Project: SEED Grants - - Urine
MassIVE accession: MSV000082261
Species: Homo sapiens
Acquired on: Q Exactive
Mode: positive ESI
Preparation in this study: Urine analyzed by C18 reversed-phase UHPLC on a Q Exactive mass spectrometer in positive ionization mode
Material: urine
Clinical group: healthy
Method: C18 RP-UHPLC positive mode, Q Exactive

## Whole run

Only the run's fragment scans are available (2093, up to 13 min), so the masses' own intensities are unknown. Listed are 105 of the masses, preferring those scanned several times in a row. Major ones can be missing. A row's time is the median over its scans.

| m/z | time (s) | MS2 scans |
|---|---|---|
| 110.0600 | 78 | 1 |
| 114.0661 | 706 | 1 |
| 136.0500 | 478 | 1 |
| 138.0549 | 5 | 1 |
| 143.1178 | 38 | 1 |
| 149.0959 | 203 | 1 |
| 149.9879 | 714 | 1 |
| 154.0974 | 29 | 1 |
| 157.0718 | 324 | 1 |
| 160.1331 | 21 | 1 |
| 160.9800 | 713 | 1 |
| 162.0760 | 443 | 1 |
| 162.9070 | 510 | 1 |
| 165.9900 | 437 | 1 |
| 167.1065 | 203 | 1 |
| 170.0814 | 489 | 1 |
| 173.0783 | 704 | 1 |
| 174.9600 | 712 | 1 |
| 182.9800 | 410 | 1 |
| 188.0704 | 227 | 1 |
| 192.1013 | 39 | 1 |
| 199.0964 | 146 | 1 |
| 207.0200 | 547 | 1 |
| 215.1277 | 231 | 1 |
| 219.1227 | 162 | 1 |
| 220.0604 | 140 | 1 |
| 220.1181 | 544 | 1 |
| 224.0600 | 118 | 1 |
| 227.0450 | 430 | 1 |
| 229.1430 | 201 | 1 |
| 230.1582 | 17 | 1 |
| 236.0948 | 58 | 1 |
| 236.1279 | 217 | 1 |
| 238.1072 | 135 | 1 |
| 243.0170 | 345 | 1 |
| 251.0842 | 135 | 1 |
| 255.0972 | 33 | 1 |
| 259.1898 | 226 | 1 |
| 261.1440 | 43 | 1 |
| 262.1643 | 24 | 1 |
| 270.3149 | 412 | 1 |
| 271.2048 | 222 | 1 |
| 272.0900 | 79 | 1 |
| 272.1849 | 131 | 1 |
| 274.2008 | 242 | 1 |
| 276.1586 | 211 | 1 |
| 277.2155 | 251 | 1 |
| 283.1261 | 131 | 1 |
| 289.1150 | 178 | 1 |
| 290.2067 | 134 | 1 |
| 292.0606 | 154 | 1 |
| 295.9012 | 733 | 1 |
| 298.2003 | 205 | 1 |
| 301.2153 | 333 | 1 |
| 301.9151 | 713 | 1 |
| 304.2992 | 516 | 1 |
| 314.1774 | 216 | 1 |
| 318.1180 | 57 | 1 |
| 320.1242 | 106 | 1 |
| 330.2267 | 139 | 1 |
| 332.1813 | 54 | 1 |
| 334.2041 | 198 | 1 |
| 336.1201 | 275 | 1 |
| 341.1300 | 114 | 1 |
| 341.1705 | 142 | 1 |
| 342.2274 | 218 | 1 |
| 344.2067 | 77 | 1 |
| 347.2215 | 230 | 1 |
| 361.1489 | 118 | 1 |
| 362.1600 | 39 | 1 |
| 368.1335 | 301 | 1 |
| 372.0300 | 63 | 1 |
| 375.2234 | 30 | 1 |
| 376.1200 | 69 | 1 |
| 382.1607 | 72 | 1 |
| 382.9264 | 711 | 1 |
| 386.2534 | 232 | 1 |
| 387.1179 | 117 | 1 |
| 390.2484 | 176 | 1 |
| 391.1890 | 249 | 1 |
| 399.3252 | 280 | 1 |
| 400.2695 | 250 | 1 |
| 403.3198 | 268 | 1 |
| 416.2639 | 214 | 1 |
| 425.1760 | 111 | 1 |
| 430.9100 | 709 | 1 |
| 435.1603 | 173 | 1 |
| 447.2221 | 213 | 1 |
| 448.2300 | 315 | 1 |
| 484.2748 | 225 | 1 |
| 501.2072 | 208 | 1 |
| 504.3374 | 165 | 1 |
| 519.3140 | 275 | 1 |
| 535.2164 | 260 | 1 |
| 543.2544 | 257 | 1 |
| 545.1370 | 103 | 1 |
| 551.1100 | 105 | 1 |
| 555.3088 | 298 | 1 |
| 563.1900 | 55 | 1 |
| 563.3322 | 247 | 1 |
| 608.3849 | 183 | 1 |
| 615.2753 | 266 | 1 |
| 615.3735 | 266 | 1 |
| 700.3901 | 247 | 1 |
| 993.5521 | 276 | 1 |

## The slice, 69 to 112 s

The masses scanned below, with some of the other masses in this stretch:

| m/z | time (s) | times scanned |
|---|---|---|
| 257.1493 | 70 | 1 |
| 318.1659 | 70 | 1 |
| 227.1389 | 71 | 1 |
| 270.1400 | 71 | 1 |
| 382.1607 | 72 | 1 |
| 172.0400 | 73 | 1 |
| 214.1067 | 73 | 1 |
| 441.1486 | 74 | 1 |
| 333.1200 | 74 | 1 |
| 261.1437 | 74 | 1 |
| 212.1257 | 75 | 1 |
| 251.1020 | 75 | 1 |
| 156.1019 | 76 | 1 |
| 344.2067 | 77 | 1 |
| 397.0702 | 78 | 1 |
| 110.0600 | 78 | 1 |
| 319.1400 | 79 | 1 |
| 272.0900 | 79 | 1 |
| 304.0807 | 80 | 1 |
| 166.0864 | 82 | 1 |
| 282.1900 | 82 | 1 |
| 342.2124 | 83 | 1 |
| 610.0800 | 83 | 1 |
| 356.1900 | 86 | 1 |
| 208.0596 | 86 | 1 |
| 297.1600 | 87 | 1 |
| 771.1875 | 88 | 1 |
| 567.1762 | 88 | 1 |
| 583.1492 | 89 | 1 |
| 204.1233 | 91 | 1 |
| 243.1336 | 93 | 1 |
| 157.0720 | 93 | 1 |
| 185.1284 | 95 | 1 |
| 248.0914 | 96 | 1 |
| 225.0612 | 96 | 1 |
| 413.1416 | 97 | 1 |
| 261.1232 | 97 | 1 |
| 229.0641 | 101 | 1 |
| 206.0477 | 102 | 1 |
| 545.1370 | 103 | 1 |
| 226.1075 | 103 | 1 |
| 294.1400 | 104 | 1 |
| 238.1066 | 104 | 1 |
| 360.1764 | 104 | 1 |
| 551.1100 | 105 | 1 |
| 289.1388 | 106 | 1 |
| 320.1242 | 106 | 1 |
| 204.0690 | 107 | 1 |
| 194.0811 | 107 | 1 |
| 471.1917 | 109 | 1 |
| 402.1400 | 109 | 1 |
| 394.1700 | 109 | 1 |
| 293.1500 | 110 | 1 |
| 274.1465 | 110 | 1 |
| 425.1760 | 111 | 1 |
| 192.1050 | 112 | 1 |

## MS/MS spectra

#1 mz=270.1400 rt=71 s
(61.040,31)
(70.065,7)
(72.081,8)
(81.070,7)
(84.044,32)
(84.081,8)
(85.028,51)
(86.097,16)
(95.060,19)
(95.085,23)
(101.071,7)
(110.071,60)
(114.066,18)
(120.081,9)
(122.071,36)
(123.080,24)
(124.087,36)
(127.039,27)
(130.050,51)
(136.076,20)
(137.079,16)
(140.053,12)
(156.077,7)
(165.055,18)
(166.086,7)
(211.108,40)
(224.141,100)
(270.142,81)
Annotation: Fragments with one fitting formula: 122.071 C6H8N3+, 114.066 C4H8N3O+, 101.071 C4H9N2O+, 95.060 C5H7N2+, 70.065 C4H8N+. No formula scored well. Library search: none.

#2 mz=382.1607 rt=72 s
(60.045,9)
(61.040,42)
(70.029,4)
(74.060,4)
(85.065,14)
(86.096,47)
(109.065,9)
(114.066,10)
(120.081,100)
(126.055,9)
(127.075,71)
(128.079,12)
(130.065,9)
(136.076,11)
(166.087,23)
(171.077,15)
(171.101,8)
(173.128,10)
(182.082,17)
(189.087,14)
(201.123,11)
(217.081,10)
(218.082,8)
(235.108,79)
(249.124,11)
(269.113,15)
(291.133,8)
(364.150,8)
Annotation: Ion C17H24N3O7+, likely [M+H]+ of C17H23N3O7; structure open. (p = 0.77).
Peak formulas, by exact mass: 60.045 = C2H6NO+; 70.029 = C3H4NO+; 74.060 = C3H8NO+; 85.065 = C5H9O+; 86.096 = C5H12N+; 109.065 = C7H9O+; 114.066 = C4H8N3O+; 120.081 = C8H10N+; 126.055 = C6H8NO2+; 127.075 = C7H11O2+; 130.065 = C9H8N+; 136.076 = C8H10NO+; 166.087 = C9H12NO2+; 171.077 = C7H11N2O3+; 171.101 = C9H15O3+; 173.128 = C8H17N2O2+; 182.082 = C9H12NO3+; 189.087 = C7H13N2O4+; 201.123 = C9H17N2O3+; 217.081 = C8H13N2O5+; 218.082 = C12H12NO3+; 235.108 = C12H15N2O3+; 249.124 = C13H17N2O3+; 269.113 = C12H17N2O5+; 291.133 = C15H19N2O4+ (C2H5NO3 lost); 364.150 = C17H22N3O6+ (H2O lost)
Structure candidates for C17H23N3O7 [M+H]+, most likely first: Ser-Glu-Phe, NC(CO)C(=O)NC(CCC(=O)O)C(=O)NC(Cc1ccccc1)C(=O)O (0.14); Phe-Ser-Glu, NC(Cc1ccccc1)C(=O)NC(CO)C(=O)NC(CCC(=O)O)C(=O)O (0.08); Phe-Glu-Ser, NC(Cc1ccccc1)C(=O)NC(CCC(=O)O)C(=O)NC(CO)C(=O)O (0.06); Ser-Phe-Glu, NC(CO)C(=O)NC(Cc1ccccc1)C(=O)NC(CCC(=O)O)C(=O)O (0.04); not listed (0.68)

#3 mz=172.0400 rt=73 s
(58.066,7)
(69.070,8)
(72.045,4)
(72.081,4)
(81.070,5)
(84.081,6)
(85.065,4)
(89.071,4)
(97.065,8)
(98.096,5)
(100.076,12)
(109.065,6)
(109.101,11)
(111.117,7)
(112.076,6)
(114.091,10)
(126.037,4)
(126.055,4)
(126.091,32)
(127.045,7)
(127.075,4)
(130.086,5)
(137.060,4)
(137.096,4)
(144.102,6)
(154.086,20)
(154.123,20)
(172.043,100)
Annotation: Fragments with one fitting formula: 109.065 C7H9O+, 97.065 C6H9O+. No formula scored well. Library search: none.

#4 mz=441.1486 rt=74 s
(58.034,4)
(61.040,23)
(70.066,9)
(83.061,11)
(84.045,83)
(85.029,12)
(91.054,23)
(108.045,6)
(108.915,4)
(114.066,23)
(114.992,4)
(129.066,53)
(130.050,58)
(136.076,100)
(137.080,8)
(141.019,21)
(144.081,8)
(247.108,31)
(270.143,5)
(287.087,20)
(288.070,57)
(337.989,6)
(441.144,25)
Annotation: Ion C19H25N2O10+, likely [M+H]+ of C19H24N2O10; structure open. (p = 0.97). Class: Carboxylic acids and derivatives.
Peak formulas, by exact mass: 70.066 = C4H8N+; 83.061 = C4H7N2+; 84.045 = C4H6NO+; 85.029 = C4H5O2+; 91.054 = C7H7+; 108.045 = C6H6NO+; 129.066 = C5H9N2O2+; 130.050 = C5H8NO3+; 136.076 = C8H10NO+; 141.019 = C6H5O4+; 144.081 = C10H10N+; 247.108 = C13H15N2O3+; 287.087 = C11H15N2O7+; 288.070 = C11H14NO8+
Structure candidates for C19H24N2O10 [M+H]+, most likely first: NC(=O)CCC(NC(=O)Cc1ccccc1)C(=O)OC1OC(C(=O)O)C(O)C(O)C1O (in silico) (0.10); not listed (0.90)

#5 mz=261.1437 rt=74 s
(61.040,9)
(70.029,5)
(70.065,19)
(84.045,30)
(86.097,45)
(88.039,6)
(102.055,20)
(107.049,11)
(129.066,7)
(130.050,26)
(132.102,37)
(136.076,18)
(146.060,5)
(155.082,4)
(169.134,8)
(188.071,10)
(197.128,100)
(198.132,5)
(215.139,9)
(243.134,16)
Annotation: Tentatively Glu-Leu, CC(C)CC(NC(=O)C(N)CCC(=O)O)C(=O)O or a related isomer (C11H20N2O5, [M+H]+). (p = 0.50). Class: Carboxylic acids and derivatives.
Peak formulas, by exact mass: 70.029 = C3H4NO+; 70.065 = C4H8N+; 84.045 = C4H6NO+; 86.097 = C5H12N+; 88.039 = C3H6NO2+; 102.055 = C4H8NO2+; 107.049 = C7H7O+; 129.066 = C5H9N2O2+; 130.050 = C5H8NO3+; 132.102 = C6H14NO2+; 136.076 = C8H10NO+; 146.060 = C9H8NO+; 155.082 = C7H11N2O2+; 169.134 = C9H17N2O+ (C2H4O4 lost); 197.128 = C10H17N2O2+ (CH2O2 + H2O lost); 215.139 = C10H19N2O3+ (CH2O2 lost); 243.134 = C11H19N2O4+ (H2O lost)

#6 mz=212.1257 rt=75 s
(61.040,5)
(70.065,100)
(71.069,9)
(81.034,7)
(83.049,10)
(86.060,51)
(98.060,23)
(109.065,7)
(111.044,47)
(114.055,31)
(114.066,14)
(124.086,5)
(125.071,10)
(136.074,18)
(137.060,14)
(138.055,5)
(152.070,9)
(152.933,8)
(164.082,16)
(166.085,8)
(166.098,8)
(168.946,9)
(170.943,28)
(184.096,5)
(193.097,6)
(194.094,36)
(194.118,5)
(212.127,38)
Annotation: Fragments with one fitting formula: 86.060 C4H8NO+, 70.065 C4H8N+. Often a marker: 70.065 (proline immonium); isomers are possible. No formula scored well. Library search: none.

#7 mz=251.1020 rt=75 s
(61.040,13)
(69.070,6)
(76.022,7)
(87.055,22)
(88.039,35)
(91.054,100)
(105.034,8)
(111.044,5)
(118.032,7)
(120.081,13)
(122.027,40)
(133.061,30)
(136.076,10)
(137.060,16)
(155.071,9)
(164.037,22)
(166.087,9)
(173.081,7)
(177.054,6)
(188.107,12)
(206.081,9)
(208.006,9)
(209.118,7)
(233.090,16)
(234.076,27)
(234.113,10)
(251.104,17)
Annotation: Ion C12H15N2O4+, likely [M+H]+ of C12H14N2O4; structure open. (p = 0.96). Class: Carboxylic acids and derivatives.
Peak formulas, by exact mass: 69.070 = C5H9+; 87.055 = C3H7N2O+; 88.039 = C3H6NO2+; 91.054 = C7H7+; 105.034 = C7H5O+; 111.044 = C6H7O2+; 120.081 = C8H10N+; 133.061 = C4H9N2O3+; 136.076 = C8H10NO+; 137.060 = C8H9O2+; 155.071 = C8H11O3+ (C4H4N2O lost); 166.087 = C9H12NO2+ (C3H3NO2 lost); 173.081 = C8H13O4+ (C4H2N2 lost); 177.054 = C10H9O3+ (C2H6N2O lost); 206.081 = C11H12NO3+ (CH3NO lost); 234.076 = C12H12NO4+ (NH3 lost); 251.104 = C12H15N2O4+ (precursor)
Structure candidates for C12H14N2O4 [M+H]+, most likely first: 4-amino-4-oxo-2-[(2-phenylacetyl)amino]butanoic acid, NC(=O)CC(NC(=O)Cc1ccccc1)C(=O)O (0.47); 2-amino-4-oxo-4-[(2-phenylacetyl)amino]butanoic acid, NC(CC(=O)NC(=O)Cc1ccccc1)C(=O)O (0.04); not listed (0.49)

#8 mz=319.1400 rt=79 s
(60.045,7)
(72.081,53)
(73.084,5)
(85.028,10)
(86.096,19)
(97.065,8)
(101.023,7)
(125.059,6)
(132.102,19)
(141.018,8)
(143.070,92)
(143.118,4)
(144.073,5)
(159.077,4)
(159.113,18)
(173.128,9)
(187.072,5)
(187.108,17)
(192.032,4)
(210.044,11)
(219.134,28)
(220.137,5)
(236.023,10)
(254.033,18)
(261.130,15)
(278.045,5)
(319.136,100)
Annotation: Fragments with one fitting formula: 173.128 C8H17N2O2+, 143.070 C7H11O3+, 101.023 C4H5O3+, 97.065 C6H9O+, 86.096 C5H12N+, 85.028 C4H5O2+, 72.081 C4H10N+, 60.045 C2H6NO+. Often a marker: 86.096 (leucine or isoleucine immonium); isomers are possible. Tentative formulas, best first: C15H19N4O4+ 0.16. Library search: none.

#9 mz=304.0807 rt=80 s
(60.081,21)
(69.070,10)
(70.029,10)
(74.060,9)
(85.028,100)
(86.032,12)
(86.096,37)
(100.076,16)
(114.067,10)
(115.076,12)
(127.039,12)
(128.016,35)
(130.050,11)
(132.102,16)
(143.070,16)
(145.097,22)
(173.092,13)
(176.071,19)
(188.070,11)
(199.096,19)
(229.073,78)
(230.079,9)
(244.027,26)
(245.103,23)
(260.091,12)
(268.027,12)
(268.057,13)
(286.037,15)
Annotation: Best ion formula, uncertain: C15H14NO6+.

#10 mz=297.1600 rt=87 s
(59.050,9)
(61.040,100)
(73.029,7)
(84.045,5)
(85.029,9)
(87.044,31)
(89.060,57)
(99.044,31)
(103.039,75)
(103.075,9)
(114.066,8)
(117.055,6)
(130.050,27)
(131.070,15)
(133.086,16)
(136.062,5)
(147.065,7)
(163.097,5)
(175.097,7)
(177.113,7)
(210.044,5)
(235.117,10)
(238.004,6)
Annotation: Fragments with one fitting formula: 99.044 C5H7O2+, 89.060 C4H9O2+, 87.044 C4H7O2+, 85.029 C4H5O2+, 84.045 C4H6NO+, 73.029 C3H5O2+, 59.050 C3H7O+. Often a marker: 89.060 (polyethylene glycol unit); isomers are possible. No formula scored well. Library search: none.

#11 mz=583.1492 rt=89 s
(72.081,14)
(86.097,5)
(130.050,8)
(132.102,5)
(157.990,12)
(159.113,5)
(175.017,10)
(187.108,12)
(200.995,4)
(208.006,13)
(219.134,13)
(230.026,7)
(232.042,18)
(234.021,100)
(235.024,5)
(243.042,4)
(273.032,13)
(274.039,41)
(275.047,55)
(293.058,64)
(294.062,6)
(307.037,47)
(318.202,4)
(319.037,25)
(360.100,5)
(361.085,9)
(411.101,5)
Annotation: Fragments with one fitting formula: 130.050 C5H8NO3+, 86.097 C5H12N+, 72.081 C4H10N+. No formula scored well. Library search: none.

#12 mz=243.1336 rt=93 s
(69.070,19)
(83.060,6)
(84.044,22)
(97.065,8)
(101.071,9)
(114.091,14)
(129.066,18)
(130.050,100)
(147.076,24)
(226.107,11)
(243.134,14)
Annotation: Ion C11H19N2O4+, likely [M+H]+ of C11H18N2O4; structure open. (p = 0.74). Class: Carboxylic acids and derivatives.
Peak formulas, by exact mass: 69.070 = C5H9+; 83.060 = C4H7N2+; 84.044 = C4H6NO+; 97.065 = C6H9O+; 101.071 = C4H9N2O+; 114.091 = C6H12NO+; 129.066 = C5H9N2O2+; 130.050 = C5H8NO3+; 147.076 = C5H11N2O3+ (C6H8O lost); 226.107 = C11H16NO4+ (NH3 lost); 243.134 = C11H19N2O4+ (precursor)

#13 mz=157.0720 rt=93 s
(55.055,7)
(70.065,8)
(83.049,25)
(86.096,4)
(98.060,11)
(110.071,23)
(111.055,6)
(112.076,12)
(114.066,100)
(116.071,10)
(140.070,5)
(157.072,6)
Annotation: The ion is C5H9N4O2+. (p = 1.00).
Peak formulas, by exact mass: 70.065 = C4H8N+ (CHN3O2 lost); 114.066 = C4H8N3O+ (HNCO lost); 157.072 = C5H9N4O2+ (precursor)

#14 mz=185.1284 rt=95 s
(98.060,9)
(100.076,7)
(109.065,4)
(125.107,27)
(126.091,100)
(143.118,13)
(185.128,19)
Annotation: Ion C9H17N2O2+, likely [M+H]+ of C9H16N2O2; structure open. (p = 0.90).
Peak formulas, by exact mass: 98.060 = C5H8NO+ (C4H9NO lost); 100.076 = C5H10NO+ (C4H7NO lost); 109.065 = C7H9O+ (C2H8N2O lost); 125.107 = C7H13N2+ (C2H4O2 lost); 126.091 = C7H12NO+ (C2H5NO lost); 143.118 = C7H15N2O+ (C2H2O lost); 185.128 = C9H17N2O2+ (precursor)
Structure candidates for C9H16N2O2 [M+H]+, most likely first: N-[3-(2-oxopyrrolidin-1-yl)propyl]acetamide, CC(=O)NCCCN1CCCC1=O (0.48); not listed (0.52)

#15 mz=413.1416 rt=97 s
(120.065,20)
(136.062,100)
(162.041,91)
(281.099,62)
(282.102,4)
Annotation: Neutral formula C15H20N6O8 ([M+H]+); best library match N6-Threonylcarbamoyladenosine, SMILES CC(O)C(NC(=O)Nc1ncnc2c1ncn2C1OC(CO)C(O)C1O)C(=O)O. Belongs to Nucleosides, nucleotides, and analogues > Purine nucleosides.
Peak formulas, by exact mass: 120.065 = C4H10NO3+ (*NC(C(=O)O)C(C)O); 136.062 = C5H6N5+ protonated adenine; 162.041 = C6H4N5O+; 281.099 = C10H13N6O4+ (*n1cnc2c(NC(=O)NC(C(=O)O)C(C)O)ncnc21)

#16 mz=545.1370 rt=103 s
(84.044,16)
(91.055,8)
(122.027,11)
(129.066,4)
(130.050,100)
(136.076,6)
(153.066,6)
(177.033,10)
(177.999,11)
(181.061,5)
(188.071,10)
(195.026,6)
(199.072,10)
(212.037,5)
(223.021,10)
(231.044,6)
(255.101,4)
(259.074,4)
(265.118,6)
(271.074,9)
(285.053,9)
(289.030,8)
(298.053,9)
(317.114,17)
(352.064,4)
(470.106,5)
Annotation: Ion C21H29N4O9S2+, likely [M+H]+ of C21H28N4O9S2; structure open. (p = 0.98). Class: Carboxylic acids and derivatives.
Peak formulas, by exact mass: 84.044 = C4H6NO+; 91.055 = C7H7+; 122.027 = C3H8NO2S+; 129.066 = C5H9N2O2+; 130.050 = C5H8NO3+; 136.076 = C8H10NO+; 153.066 = C7H9N2O2+; 177.999 = C5H8NO2S2+; 181.061 = C8H9N2O3+; 188.071 = C11H10NO2+; 199.072 = C8H11N2O4+; 265.118 = C13H17N2O4+; 271.074 = C11H15N2O4S+
Structure candidates for C21H28N4O9S2 [M+H]+, most likely first: NC(CSSCC(NC(=O)CCC(NC(=O)Cc1ccccc1)C(=O)O)C(=O)NCC(=O)O)C(=O)O (in silico) (0.20); not listed (0.80)

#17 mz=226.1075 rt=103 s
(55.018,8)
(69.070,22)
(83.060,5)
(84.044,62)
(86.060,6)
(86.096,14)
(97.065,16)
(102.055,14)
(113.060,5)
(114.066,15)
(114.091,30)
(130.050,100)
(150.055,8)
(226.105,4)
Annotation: The ion is C11H16NO4+. (p = 0.99). Class: Carboxylic acids and derivatives.
Peak formulas, by exact mass: 55.018 = C3H3O+; 69.070 = C5H9+; 84.044 = C4H6NO+; 86.060 = C4H8NO+; 86.096 = C5H12N+; 97.065 = C6H9O+; 102.055 = C4H8NO2+; 113.060 = C6H9O2+; 114.091 = C6H12NO+; 130.050 = C5H8NO3+ (C6H8O lost); 150.055 = C8H8NO2+ (C3H8O2 lost); 226.105 = C11H16NO4+ (precursor)

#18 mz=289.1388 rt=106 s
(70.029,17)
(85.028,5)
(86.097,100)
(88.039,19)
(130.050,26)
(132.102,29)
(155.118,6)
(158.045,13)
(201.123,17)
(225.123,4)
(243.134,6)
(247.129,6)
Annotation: Ion C12H21N2O6+, likely [M+H]+ of C12H20N2O6; structure open. (p = 0.99). Class: Carboxylic acids and derivatives.
Peak formulas, by exact mass: 70.029 = C3H4NO+; 85.028 = C4H5O2+; 86.097 = C5H12N+; 88.039 = C3H6NO2+; 130.050 = C5H8NO3+; 132.102 = C6H14NO2+; 155.118 = C8H15N2O+; 158.045 = C6H8NO4+; 201.123 = C9H17N2O3+ (C3H4O3 lost); 225.123 = C11H17N2O3+ (CH2O2 + H2O lost); 243.134 = C11H19N2O4+ (CH2O2 lost); 247.129 = C10H19N2O5+ (C2H2O lost)

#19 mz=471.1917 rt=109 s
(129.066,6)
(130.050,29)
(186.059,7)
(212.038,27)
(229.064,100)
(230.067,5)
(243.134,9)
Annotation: Fragments with one fitting formula: 130.050 C5H8NO3+, 129.066 C5H9N2O2+. No formula scored well. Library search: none.

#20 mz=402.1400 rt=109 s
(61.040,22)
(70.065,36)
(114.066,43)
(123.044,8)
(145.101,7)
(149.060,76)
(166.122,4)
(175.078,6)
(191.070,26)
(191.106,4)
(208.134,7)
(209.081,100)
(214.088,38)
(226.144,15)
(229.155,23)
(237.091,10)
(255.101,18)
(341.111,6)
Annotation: Best ion formula, uncertain: C17H24NO10+. A better scan would help confirm this. (p = 0.82).
Peak formulas, by exact mass: 123.044 = C7H7O2+; 145.101 = C11H13+; 149.060 = C9H9O2+; 166.122 = C10H16NO+; 191.070 = C11H11O3+; 191.106 = C12H15O2+; 208.134 = C12H18NO2+; 209.081 = C11H13O4+; 226.144 = C12H20NO3+; 237.091 = C16H13O2+; 255.101 = C16H15O3+

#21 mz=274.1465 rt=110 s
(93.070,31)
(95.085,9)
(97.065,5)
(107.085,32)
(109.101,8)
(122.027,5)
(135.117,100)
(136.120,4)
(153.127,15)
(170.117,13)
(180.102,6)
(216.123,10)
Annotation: Ion C13H24NO3S+, likely [M+H]+ of C13H23NO3S; structure open. (p = 0.78).
Peak formulas, by exact mass: 93.070 = C7H9+; 95.085 = C7H11+; 97.065 = C6H9O+; 107.085 = C8H11+; 109.101 = C8H13+; 122.027 = C3H8NO2S+; 135.117 = C10H15+; 153.127 = C10H17O+; 170.117 = C9H16NO2+; 180.102 = C10H14NO2+
Structure candidates for C13H23NO3S [M+H]+, most likely first: CC1(O)CC2C(CC1SCC(N)C(=O)O)C2(C)C (0.05); CC1CCC(C(C)(C)SCC(N)C(=O)O)C(=O)C1 (0.05); not listed (0.90)

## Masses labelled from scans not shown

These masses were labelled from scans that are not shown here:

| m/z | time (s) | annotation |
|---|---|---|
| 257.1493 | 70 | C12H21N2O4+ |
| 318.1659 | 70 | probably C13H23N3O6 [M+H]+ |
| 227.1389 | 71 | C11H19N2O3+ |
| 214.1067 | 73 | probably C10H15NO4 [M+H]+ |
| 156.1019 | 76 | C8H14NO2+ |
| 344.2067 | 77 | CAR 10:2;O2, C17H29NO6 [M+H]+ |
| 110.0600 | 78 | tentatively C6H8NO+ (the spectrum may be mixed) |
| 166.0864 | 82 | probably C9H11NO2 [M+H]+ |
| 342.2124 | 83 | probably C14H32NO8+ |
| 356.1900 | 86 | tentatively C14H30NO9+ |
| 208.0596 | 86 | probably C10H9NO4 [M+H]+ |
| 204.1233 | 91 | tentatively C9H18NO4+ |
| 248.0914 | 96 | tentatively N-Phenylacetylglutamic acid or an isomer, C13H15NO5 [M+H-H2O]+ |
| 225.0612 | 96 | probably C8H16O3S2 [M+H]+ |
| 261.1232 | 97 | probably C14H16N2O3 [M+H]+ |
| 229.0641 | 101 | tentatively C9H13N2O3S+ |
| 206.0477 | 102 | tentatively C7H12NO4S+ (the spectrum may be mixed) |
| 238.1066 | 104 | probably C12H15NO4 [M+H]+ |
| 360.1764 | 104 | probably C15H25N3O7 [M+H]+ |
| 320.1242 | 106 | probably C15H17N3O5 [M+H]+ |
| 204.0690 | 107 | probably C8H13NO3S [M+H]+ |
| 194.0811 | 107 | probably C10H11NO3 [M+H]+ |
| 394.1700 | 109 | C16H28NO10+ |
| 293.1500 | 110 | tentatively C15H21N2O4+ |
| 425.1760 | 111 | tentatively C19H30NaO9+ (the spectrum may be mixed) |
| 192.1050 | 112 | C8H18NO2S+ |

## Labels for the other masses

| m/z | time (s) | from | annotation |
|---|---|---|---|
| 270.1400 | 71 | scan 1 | unknown |
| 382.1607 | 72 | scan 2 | probably C17H23N3O7 [M+H]+ |
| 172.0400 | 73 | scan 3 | unknown |
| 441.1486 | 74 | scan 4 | probably C19H24N2O10 [M+H]+ |
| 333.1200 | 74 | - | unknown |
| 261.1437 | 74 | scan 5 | tentatively Glu-Leu or an isomer, C11H20N2O5 [M+H]+ |
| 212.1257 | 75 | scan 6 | unknown |
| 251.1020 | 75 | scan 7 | probably C12H14N2O4 [M+H]+ |
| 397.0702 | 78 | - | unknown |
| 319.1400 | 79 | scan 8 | unknown |
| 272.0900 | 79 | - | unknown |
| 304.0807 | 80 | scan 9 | tentatively C15H14NO6+ |
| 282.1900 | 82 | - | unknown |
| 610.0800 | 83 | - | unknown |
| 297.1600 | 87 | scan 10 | unknown |
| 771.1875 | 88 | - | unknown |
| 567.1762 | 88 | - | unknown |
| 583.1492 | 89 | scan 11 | unknown |
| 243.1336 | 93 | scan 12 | probably C11H18N2O4 [M+H]+ |
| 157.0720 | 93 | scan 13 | C5H9N4O2+ |
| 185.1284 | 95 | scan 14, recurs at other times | probably C9H16N2O2 [M+H]+ (perhaps background, or a peak's tail) |
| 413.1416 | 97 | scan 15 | putatively N6-Threonylcarbamoyladenosine, C15H20N6O8 [M+H]+ |
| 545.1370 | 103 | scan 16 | probably C21H28N4O9S2 [M+H]+ |
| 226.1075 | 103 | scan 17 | C11H16NO4+ |
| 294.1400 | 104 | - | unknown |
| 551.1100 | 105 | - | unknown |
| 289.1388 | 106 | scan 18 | probably C12H20N2O6 [M+H]+ |
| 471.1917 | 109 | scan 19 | unknown |
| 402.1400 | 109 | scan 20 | tentatively C17H24NO10+ |
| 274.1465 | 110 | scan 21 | probably C13H23NO3S [M+H]+ |